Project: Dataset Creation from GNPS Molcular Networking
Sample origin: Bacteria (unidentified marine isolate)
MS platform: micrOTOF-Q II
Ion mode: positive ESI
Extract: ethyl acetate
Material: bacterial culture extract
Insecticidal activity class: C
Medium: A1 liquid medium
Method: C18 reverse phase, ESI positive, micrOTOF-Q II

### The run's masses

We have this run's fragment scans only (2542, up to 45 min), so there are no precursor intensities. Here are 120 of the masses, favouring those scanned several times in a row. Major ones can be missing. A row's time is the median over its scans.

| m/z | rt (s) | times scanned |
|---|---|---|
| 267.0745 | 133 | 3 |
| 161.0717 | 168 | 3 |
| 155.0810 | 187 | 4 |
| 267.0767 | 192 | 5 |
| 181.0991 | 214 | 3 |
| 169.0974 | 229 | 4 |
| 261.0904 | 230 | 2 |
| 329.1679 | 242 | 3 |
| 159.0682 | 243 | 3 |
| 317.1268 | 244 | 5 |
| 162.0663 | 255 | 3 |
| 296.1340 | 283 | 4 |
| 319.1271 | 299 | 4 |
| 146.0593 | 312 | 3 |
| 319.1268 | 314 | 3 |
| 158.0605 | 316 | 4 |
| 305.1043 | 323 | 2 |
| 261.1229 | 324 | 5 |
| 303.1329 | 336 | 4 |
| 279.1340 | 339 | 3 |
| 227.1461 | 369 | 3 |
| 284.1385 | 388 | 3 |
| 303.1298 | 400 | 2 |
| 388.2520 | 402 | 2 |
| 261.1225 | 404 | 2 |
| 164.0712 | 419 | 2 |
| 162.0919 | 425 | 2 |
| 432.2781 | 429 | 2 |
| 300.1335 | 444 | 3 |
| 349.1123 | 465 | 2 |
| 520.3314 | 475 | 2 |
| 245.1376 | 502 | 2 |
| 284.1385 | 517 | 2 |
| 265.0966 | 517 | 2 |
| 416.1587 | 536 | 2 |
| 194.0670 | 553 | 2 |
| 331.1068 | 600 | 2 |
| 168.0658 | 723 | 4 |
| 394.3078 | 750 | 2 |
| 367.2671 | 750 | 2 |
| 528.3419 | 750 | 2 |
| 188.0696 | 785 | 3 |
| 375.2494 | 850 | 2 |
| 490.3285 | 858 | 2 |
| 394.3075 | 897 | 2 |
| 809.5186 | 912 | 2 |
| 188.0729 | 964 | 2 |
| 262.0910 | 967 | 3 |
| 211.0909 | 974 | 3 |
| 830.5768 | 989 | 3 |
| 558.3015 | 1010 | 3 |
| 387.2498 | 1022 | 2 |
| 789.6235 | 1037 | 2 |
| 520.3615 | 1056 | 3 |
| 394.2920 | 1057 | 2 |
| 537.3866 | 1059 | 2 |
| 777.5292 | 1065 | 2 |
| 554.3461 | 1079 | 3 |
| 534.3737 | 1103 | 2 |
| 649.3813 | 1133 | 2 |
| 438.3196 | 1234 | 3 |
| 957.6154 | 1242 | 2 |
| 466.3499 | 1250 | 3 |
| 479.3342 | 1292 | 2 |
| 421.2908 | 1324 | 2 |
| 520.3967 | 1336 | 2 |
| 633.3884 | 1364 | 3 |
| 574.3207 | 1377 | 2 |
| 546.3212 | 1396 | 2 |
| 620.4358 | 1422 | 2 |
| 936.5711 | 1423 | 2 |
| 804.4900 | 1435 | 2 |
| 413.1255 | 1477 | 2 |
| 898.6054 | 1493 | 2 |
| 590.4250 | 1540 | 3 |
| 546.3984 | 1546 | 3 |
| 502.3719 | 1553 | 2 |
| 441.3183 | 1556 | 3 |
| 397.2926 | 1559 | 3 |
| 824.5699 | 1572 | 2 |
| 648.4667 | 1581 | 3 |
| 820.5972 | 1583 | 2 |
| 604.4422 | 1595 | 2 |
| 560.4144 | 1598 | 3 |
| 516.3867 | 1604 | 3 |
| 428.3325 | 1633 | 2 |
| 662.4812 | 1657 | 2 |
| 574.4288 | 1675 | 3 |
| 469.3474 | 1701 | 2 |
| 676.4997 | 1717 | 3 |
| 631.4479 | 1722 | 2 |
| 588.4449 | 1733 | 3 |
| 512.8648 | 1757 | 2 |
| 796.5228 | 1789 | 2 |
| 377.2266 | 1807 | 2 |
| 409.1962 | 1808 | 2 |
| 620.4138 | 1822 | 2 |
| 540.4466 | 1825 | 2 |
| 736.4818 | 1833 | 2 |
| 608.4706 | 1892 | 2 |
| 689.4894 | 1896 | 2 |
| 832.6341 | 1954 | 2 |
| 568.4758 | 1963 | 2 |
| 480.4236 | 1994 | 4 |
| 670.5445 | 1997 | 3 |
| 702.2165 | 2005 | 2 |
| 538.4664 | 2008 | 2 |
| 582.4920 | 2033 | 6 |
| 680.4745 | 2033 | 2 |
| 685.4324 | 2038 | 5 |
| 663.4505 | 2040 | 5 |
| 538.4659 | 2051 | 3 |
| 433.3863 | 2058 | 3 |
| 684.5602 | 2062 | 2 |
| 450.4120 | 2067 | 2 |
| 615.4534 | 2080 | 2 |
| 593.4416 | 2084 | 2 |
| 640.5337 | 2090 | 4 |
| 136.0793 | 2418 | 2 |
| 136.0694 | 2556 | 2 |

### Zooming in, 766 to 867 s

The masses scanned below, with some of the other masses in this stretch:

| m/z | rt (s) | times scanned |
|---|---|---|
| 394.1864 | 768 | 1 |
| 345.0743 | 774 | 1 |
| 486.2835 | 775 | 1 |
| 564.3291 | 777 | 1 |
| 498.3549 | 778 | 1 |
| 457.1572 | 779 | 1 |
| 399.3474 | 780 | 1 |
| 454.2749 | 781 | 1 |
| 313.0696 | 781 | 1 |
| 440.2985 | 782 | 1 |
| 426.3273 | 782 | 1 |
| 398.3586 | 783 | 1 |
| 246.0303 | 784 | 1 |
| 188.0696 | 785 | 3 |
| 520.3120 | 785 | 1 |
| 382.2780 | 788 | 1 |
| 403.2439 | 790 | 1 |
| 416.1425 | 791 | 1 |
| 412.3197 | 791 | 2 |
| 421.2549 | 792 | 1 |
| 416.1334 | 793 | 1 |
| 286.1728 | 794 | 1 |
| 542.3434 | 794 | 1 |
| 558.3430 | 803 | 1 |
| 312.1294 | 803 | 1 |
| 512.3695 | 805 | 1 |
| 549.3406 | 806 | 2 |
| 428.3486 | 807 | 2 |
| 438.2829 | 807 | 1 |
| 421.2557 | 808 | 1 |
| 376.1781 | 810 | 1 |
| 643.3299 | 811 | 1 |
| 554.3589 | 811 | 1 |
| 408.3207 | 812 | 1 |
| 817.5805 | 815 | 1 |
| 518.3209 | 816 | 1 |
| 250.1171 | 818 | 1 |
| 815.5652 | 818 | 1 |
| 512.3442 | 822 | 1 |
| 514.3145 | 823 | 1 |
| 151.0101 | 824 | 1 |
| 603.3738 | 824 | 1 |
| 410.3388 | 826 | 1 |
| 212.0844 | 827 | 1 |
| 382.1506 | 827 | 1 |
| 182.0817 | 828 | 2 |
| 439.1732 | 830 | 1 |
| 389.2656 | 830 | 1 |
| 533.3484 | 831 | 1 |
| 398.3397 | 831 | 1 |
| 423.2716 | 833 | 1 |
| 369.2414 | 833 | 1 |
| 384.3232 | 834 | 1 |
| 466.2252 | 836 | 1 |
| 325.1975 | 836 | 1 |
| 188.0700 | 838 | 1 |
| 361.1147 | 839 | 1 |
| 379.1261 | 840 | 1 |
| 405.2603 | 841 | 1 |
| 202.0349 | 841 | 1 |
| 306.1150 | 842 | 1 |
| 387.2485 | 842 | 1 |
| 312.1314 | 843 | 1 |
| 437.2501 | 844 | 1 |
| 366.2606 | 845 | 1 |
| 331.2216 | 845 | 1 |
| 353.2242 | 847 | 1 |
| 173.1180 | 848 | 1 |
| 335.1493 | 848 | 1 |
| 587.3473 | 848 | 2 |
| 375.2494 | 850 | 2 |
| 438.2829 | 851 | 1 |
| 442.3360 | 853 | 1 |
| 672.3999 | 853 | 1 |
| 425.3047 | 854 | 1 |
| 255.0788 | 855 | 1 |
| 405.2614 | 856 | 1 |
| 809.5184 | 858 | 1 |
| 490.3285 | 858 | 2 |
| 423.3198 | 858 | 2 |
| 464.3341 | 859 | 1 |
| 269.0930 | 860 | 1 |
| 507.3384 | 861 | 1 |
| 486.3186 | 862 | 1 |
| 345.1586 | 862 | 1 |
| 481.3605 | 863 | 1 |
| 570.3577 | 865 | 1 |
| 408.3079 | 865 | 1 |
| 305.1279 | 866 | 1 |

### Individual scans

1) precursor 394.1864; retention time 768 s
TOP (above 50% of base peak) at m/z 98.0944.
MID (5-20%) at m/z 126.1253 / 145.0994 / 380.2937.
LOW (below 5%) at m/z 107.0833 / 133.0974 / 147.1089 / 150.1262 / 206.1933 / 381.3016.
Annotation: Fragments with one fitting formula: 126.1253 C8H16N+, 98.0944 C6H12N+. No formula scored well. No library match.

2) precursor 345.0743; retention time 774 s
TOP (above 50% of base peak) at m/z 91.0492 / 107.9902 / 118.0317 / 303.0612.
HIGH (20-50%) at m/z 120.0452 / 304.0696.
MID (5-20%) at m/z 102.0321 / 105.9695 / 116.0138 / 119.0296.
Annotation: Losses from the precursor: C2H2O to 303.0612. No formula scored well. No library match.

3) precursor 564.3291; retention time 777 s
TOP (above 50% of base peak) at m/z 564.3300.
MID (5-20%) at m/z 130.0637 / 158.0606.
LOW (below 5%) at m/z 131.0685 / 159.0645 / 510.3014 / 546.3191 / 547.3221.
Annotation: Losses from the precursor: H2O to 546.3191. Ranked ion formulas (unconfirmed): C27H51NO9P+, score 0.60; C34H46NO6+, score 0.21; C29H46N3O8+, score 0.11. The first would be C27H50NO9P as [M+H]+. Under C27H51NO9P+: fragment formulas: 546.3191 C27H49NO8P+, 158.0606 C10H8NO+, 130.0637 C9H8N+. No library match.

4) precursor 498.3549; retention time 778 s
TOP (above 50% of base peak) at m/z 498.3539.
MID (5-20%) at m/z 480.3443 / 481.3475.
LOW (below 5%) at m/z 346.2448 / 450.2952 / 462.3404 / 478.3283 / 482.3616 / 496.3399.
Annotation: Losses from the precursor: H2O to 480.3443. Ranked ion formulas (unconfirmed): C26H48N3O6+, score 0.63. The first would be C26H47N3O6 as [M+H]+. Under C26H48N3O6+: assigned product ions: 480.3443 C26H46N3O5+, 450.2952 C24H40N3O5+. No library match.

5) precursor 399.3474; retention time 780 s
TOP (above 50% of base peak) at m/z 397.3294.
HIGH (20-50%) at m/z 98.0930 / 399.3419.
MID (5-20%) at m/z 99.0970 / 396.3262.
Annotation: Ranked ion formulas (unconfirmed): C24H47O4+, score 0.44. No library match.

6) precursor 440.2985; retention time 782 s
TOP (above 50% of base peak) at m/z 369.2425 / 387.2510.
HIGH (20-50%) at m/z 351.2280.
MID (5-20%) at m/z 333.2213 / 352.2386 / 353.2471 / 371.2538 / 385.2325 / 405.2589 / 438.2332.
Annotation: Tentative composition C24H42NO6+. This spectrum alone may not be enough to confirm it. Confidence 0.56.
Peak assignments:
- 351.2280 C24H31O2+
- 369.2425 C24H33O3+
- 387.2510 C24H35O4+ (loss of 2 H2O + NH3)
- 405.2589 C24H37O5+ (loss of H2O + NH3)

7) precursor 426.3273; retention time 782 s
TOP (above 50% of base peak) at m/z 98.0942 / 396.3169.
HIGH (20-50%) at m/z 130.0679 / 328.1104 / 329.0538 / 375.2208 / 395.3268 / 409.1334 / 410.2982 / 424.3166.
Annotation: Losses from the precursor: CH2O to 396.3169. Fragments with one fitting formula: 98.0942 C6H12N+. No formula scored well. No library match.

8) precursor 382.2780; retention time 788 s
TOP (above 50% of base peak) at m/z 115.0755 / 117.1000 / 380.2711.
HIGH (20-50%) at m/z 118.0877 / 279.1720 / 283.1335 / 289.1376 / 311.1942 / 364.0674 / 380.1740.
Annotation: Fragments with one fitting formula: 117.1000 C5H13N2O+. No formula scored well. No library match.

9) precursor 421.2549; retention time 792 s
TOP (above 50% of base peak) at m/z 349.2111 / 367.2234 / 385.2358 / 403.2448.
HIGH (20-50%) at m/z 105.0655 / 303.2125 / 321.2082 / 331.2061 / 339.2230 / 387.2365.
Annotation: Losses from the precursor: H2O to 403.2448, 3 H2O to 367.2234. Ranked ion formulas (unconfirmed): C19H37N2O8+, score 0.77. The first would be C19H36N2O8 as [M+H]+. Under C19H37N2O8+: peaks explained: 403.2448 C19H35N2O7+, 385.2358 C19H33N2O6+, 367.2234 C19H31N2O5+, 349.2111 C19H29N2O4+, 331.2061 C17H31O6+, 303.2125 C16H31O5+, 105.0655 C3H9N2O2+. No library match.

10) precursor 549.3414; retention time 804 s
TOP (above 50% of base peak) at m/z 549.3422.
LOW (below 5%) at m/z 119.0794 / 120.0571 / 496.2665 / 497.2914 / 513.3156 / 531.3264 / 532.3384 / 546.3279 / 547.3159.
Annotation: Losses from the precursor: H2O to 531.3264, 2 H2O to 513.3156. Fragments with one fitting formula: 119.0794 C4H11N2O2+. No formula scored well. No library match.

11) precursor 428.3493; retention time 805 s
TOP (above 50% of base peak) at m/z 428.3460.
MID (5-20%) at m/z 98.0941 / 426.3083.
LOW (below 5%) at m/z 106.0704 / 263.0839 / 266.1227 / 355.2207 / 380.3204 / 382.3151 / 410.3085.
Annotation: Fragments with one fitting formula: 98.0941 C6H12N+. No formula scored well. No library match.

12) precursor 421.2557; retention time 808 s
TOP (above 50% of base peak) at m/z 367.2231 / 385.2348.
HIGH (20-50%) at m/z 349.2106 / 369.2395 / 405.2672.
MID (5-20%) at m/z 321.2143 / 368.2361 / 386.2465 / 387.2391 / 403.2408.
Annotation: Tentative composition C24H37O6+. Confidence 0.63. Likely class: Steroids and steroid derivatives.
Peak assignments:
- 349.2106 C24H29O2+
- 367.2231 C24H31O3+ (loss of 3 H2O)
- 385.2348 C24H33O4+ (loss of 2 H2O)

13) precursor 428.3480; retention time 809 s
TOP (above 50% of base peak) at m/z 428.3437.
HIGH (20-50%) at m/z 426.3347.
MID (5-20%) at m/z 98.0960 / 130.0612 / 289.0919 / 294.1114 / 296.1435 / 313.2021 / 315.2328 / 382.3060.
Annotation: Losses from the precursor: C2H6O to 382.3060. Fragments with one fitting formula: 98.0960 C6H12N+. No formula scored well. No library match.

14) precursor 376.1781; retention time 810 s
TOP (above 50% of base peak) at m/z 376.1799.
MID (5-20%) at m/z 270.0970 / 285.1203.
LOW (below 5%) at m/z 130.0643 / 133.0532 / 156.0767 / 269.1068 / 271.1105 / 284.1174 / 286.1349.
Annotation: Ranked ion formulas (unconfirmed): C20H27ClN3O2+, score 0.19. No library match.

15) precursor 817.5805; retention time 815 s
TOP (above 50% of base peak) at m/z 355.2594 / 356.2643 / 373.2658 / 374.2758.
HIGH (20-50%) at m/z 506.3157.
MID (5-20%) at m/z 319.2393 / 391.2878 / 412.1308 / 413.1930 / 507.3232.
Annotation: Tentative composition C48H81O10+. Confidence 0.86.
Peak assignments:
- 319.2393 C24H31+
- 355.2594 C24H35O2+
- 413.1930 C24H29O6+
- 507.3232 C29H47O7+

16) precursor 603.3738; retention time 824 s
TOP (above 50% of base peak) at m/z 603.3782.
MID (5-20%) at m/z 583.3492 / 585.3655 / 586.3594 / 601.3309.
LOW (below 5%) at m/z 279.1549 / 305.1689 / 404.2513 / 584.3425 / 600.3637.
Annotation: No formula scored well. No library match.

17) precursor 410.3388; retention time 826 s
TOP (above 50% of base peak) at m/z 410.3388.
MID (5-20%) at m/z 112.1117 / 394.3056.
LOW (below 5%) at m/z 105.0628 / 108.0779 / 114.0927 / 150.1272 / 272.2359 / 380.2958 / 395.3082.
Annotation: Fragments with one fitting formula: 114.0927 C6H12NO+, 112.1117 C7H14N+. Ranked ion formulas (unconfirmed): C23H44N3O3+, score 0.21. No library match.

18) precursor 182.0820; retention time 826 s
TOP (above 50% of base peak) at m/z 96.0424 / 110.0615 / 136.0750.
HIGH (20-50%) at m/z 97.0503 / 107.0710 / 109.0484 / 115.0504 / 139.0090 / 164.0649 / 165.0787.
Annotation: Likely formula C9H11NO3 ([M+H]+, ion C9H12NO3+). Some main peaks are unassigned, so the spectrum may be mixed.

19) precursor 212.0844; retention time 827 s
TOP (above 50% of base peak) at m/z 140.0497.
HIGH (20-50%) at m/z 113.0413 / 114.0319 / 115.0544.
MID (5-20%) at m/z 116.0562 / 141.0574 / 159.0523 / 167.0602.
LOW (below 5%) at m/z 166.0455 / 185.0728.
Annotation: Ranked ion formulas (unconfirmed): C12H10N3O+, score 0.11. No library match.

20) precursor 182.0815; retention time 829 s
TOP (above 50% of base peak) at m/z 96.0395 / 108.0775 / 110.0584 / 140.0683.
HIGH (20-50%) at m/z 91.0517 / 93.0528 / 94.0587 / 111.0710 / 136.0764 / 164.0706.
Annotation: Likely formula C9H11NO3 ([M+H]+, ion C9H12NO3+).

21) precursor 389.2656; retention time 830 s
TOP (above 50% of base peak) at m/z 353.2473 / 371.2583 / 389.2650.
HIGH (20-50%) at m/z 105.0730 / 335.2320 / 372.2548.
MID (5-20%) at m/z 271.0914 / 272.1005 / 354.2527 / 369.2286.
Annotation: Tentative composition C24H37O4+. Confidence 0.69.
Peak assignments:
- 335.2320 C24H31O+ (loss of 3 H2O)
- 353.2473 C24H33O2+ (loss of 2 H2O)
- 371.2583 C24H35O3+ (loss of H2O)
- 389.2650 C24H37O4+ (precursor)
Chance of each structure for C24H36O4 [M+H]+:
- 0.20 3,12-Diketocholanic acid, CC(CCC(=O)O)C1CCC2C3CCC4CC(=O)CCC4(C)C3CC(=O)C12C
- 0.04 3beta-Hydroxy-11-oxo-5beta-chol-8-en-24-oic Acid, CC(CCC(=O)O)C1CCC2C3=C(C(=O)CC21C)C1(C)CCC(O)CC1CC3
- 0.76 other

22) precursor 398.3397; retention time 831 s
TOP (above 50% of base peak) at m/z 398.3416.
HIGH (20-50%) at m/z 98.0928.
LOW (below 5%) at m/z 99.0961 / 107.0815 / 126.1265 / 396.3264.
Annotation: The ion is C27H44NO+.

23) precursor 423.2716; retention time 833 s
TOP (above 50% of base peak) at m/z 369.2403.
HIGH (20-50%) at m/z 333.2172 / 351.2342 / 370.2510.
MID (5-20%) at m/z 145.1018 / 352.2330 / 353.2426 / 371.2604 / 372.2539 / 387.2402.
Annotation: Tentative composition C24H39O6+. Confidence 0.60.
Peak assignments:
- 145.1018 C11H13+
- 333.2172 C24H29O+
- 351.2342 C24H31O2+
- 369.2403 C24H33O3+ (loss of 3 H2O)
Chance of each structure for C24H38O6 [M+H]+:
- 0.15 CC(CCC(=O)O)C1CCC2C3C(O)CC4CC(O)CCC4(C)C3C(=O)C(O)C12C
- 0.06 CC(CCC(=O)O)C1CCC2C3C(=O)C(O)C4CC(O)CCC4(C)C3CC(O)C12C
- 0.79 other

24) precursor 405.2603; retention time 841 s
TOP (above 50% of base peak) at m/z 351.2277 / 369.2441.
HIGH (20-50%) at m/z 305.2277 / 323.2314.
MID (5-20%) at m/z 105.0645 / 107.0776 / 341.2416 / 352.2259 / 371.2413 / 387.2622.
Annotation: Likely formula C24H36O5 ([M+H]+, ion C24H37O5+). This scan alone may not settle the call. Confidence 0.79.
Peak assignments:
- 351.2277 C24H31O2+ (loss of 3 H2O)
- 369.2441 C24H33O3+ (loss of 2 H2O)
Chance of each structure for C24H36O5 [M+H]+:
- 0.04 3alpha-Hydroxy-1,7-dioxo-5beta-cholan-24-oic Acid, CC(CCC(=O)O)C1CCC2C3C(=O)CC4CC(O)CC(=O)C4(C)C3CCC12C
- 0.03 7beta-hydroxy-3,12-dioxo-5beta-cholan-24-oate, CC(CCC(=O)O)C1CCC2C3C(O)CC4CC(=O)CCC4(C)C3CC(=O)C12C
- 0.03 2beta,3beta-Dihydroxy-6-oxo-5alpha-chol-7-en-24-oic acid, CC(CCC(=O)O)C1CCC2C3=CC(=O)C4CC(O)C(O)CC4(C)C3CCC21C
- 0.03 3alpha-Hydroxy-11,12-dioxo-5beta-cholan-24-oic Acid, CC(CCC(=O)O)C1CCC2C3CCC4CC(O)CCC4(C)C3C(=O)C(=O)C12C
- 0.03 3a-7,12-diketo-cholanic-acid, CC(CCC(=O)O)C1CCC2C3C(=O)CC4CC(O)CCC4(C)C3CC(=O)C12C
- 0.84 other

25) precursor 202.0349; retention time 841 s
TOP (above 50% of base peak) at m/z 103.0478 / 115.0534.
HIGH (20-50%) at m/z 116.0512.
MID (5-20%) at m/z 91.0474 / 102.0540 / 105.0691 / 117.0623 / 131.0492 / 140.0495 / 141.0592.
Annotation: No formula scored well. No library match.

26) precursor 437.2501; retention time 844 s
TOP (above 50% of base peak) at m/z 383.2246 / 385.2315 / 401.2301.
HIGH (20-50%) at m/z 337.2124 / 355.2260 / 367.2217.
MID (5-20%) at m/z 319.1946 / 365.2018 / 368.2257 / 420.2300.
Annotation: Losses from the precursor: 2 H2O to 401.2301. No formula scored well. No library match.

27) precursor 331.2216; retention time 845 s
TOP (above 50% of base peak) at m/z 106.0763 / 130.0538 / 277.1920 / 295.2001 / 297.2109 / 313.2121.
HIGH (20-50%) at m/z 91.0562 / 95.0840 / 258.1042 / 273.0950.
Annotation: Losses from the precursor: 2 H2O to 295.2001. No formula scored well. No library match.

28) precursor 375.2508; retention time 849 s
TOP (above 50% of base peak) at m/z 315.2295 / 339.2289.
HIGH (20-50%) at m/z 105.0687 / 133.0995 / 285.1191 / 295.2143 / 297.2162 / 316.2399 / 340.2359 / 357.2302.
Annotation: Losses from the precursor: 2 H2O to 339.2289, C2H4O2 to 315.2295. No formula scored well. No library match.

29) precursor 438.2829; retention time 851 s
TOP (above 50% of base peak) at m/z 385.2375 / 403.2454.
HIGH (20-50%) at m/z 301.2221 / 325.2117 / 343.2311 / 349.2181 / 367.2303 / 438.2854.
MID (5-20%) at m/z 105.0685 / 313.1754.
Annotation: Tentative composition C24H40NO6+. Confidence 0.83.
Peak assignments:
- 105.0685 C8H9+
- 325.2117 C22H29O2+
- 349.2181 C24H29O2+
- 385.2375 C24H33O4+ (loss of 2 H2O + NH3)
- 403.2454 C24H35O5+ (loss of H2O + NH3)
- 438.2854 C24H40NO6+ (precursor)

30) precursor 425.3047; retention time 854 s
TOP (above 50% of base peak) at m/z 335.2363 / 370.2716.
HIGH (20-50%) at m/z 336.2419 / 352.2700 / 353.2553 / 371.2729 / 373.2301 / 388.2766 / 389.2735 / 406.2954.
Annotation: Ranked ion formulas (unconfirmed): C21H46O6P+, score 0.56. The first would be C21H45O6P as [M+H]+. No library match.

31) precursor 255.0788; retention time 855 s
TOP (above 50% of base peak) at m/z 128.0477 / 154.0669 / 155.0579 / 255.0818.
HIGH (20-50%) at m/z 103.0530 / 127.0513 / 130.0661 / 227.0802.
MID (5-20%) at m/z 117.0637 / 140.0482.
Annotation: Ranked ion formulas (unconfirmed): C11H15N2O3S+, score 0.58. The first would be C11H14N2O3S as [M+H]+. Under C11H15N2O3S+: fragment formulas: 155.0579 C10H7N2+, 154.0669 C8H12NS+, 140.0482 C10H6N+, 128.0477 C9H6N+, 127.0513 C5H7N2O2+, 117.0637 C4H9N2O2+, 103.0530 C8H7+. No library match.

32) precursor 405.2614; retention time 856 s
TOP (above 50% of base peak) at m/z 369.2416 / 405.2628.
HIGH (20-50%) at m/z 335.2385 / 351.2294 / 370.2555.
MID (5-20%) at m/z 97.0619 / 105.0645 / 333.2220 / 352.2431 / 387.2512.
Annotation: Likely formula C24H36O5 ([M+H]+, ion C24H37O5+). Confidence 0.73. Likely class: Steroids and steroid derivatives.
Peak assignments:
- 333.2220 C24H29O+
- 351.2294 C24H31O2+ (loss of 3 H2O)
- 369.2416 C24H33O3+ (loss of 2 H2O)
- 387.2512 C24H35O4+ (loss of H2O)
- 405.2628 C24H37O5+ (precursor)
Chance of each structure for C24H36O5 [M+H]+:
- 0.15 2beta,3beta-Dihydroxy-6-oxo-5alpha-chol-7-en-24-oic acid, CC(CCC(=O)O)C1CCC2C3=CC(=O)C4CC(O)C(O)CC4(C)C3CCC21C
- 0.08 3alpha-Hydroxy-11,12-dioxo-5beta-cholan-24-oic Acid, CC(CCC(=O)O)C1CCC2C3CCC4CC(O)CCC4(C)C3C(=O)C(=O)C12C
- 0.03 6,7-diketolithocholic acid, CC(CCC(=O)O)C1CCC2C3C(=O)C(=O)C4CC(O)CCC4(C)C3CCC12C
- 0.74 other

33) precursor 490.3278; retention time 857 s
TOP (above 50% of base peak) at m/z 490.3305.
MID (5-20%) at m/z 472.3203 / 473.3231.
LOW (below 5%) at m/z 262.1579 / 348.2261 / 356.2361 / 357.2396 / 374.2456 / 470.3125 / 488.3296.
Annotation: Ranked ion formulas (unconfirmed): C25H49NO6P+, score 0.71; C27H44N3O5+, score 0.25. The first would be C25H48NO6P as [M+H]+. Under C25H49NO6P+: assigned product ions: 472.3203 C25H47NO5P+, 374.2456 C19H37NO4P+, 356.2361 C19H35NO3P+, 348.2261 C17H35NO4P+. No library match.

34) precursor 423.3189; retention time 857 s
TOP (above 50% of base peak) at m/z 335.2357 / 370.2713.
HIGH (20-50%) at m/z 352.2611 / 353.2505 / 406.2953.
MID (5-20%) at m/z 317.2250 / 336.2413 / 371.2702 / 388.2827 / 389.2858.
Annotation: Tentative composition C24H43N2O4+. Confidence 0.84. Likely class: Steroids and steroid derivatives.
Peak assignments:
- 352.2611 C24H34NO+
- 370.2713 C24H36NO2+ (loss of 2 H2O + NH3)
- 371.2702 C23H35N2O2+
- 388.2827 C24H38NO3+ (loss of H2O + NH3)
- 406.2953 C24H40NO4+ (loss of NH3)

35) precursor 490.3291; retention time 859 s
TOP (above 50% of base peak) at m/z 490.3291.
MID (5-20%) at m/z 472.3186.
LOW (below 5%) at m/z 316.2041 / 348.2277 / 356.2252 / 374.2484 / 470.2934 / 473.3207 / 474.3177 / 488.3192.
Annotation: Losses from the precursor: H2O to 472.3186. Ranked ion formulas (unconfirmed): C25H49NO6P+, score 0.71; C27H44N3O5+, score 0.18. The first would be C25H48NO6P as [M+H]+. Under C25H49NO6P+: fragment formulas: 472.3186 C25H47NO5P+, 348.2277 C17H35NO4P+, 316.2041 C16H31NO3P+. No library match.

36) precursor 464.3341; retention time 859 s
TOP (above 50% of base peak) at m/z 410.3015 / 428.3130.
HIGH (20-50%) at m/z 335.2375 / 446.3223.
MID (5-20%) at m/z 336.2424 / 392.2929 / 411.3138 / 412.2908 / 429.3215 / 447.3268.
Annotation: Tentative composition C27H46NO5+. Confidence 0.50.
Peak assignments:
- 335.2375 C24H31O+
- 392.2929 C27H38NO+
- 410.3015 C27H40NO2+ (loss of 3 H2O)
- 428.3130 C27H42NO3+ (loss of 2 H2O)
- 446.3223 C27H44NO4+ (loss of H2O)

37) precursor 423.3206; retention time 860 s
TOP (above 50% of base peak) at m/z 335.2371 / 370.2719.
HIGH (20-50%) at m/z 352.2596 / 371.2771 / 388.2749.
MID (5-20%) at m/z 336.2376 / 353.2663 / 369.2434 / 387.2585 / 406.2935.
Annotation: Tentative composition C24H43N2O4+. Confidence 0.58.
Peak assignments:
- 352.2596 C24H34NO+
- 353.2663 C21H37O4+ (loss of C3H6N2)
- 370.2719 C24H36NO2+ (loss of 2 H2O + NH3)
- 406.2935 C24H40NO4+ (loss of NH3)

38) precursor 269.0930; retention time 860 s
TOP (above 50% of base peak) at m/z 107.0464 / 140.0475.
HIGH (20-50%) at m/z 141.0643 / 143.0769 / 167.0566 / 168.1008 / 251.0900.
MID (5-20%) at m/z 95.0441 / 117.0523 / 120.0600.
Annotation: Losses from the precursor: C5H7NO3 to 140.0475. Fragments with one fitting formula: 117.0523 C5H9O3+. No formula scored well. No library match.

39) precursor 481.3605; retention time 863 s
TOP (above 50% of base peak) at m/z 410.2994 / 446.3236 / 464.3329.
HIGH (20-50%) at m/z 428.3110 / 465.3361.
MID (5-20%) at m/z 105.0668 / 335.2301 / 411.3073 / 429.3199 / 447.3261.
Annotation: Losses from the precursor: NH3 to 464.3329, H2O + NH3 to 446.3236. No formula scored well. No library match.

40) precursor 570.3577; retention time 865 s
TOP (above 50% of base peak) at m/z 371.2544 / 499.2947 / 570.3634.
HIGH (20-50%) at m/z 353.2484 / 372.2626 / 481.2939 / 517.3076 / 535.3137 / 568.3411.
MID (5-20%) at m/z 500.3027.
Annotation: Losses from the precursor: H2O + NH3 to 535.3137. Ranked ion formulas (unconfirmed): C30H53NO7P+, score 0.13. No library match.

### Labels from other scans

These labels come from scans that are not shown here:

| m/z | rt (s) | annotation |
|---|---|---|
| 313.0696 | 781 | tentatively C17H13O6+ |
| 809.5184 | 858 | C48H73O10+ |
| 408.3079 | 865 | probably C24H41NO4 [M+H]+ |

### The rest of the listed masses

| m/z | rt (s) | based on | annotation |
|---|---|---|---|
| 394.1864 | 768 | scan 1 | unknown |
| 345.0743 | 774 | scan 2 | unknown |
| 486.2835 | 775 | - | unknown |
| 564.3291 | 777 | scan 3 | unknown |
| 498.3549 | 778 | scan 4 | unknown |
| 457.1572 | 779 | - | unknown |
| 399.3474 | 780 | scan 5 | unknown |
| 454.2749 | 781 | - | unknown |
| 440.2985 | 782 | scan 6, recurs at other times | tentatively C24H42NO6+ (perhaps background, or a peak's tail) |
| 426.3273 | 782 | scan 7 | unknown |
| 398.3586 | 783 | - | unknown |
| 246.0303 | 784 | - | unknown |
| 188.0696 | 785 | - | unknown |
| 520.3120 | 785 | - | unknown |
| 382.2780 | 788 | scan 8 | unknown |
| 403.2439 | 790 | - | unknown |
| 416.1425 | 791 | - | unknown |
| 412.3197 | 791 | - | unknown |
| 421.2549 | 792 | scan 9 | unknown |
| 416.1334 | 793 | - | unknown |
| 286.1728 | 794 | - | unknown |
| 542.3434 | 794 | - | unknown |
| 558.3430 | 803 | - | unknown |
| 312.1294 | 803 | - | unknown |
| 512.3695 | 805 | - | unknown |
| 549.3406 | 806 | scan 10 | unknown |
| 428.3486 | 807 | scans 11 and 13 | unknown |
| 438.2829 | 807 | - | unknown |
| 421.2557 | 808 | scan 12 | tentatively C24H37O6+ |
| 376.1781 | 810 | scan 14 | unknown |
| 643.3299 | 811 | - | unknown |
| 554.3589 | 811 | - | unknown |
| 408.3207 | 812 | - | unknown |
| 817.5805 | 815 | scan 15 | tentatively C48H81O10+ |
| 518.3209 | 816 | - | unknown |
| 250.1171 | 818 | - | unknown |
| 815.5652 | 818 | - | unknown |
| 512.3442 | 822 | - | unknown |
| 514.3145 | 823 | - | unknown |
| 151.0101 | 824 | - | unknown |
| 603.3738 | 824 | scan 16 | unknown |
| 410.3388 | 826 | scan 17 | unknown |
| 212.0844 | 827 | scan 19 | unknown |
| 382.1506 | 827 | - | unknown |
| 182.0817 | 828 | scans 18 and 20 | probably C9H11NO3 [M+H]+ (the spectrum may be mixed) |
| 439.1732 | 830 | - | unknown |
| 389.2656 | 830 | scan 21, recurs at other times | tentatively C24H37O4+ (perhaps background, or a peak's tail) |
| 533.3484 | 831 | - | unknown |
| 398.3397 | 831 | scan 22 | probably C27H44NO+ |
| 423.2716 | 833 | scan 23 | tentatively C24H39O6+ |
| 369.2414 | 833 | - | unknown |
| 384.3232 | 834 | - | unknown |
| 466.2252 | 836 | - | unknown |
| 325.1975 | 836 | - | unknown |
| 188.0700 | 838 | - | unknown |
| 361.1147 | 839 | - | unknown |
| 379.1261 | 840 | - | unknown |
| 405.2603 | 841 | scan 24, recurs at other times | probably C24H36O5 [M+H]+ (perhaps background, or a peak's tail) |
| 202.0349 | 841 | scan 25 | unknown |
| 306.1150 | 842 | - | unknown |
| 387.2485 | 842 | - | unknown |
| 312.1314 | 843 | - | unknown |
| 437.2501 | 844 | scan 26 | unknown |
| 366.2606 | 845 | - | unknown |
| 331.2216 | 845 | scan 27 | unknown |
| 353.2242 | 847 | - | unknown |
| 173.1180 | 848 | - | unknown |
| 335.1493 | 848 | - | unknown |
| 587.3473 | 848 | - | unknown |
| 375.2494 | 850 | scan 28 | unknown |
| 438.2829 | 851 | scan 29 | tentatively C24H40NO6+ |
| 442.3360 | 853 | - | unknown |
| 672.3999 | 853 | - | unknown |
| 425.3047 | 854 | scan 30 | unknown |
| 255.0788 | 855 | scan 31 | unknown |
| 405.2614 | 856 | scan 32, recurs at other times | probably C24H36O5 [M+H]+ (perhaps background, or a peak's tail) |
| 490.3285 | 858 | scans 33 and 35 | unknown |
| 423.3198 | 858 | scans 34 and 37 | tentatively C24H43N2O4+ |
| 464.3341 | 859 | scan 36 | tentatively C27H46NO5+ |
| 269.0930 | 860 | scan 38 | unknown |
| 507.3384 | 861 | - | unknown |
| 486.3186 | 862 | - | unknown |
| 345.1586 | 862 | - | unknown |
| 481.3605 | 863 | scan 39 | unknown |
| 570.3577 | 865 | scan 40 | unknown |
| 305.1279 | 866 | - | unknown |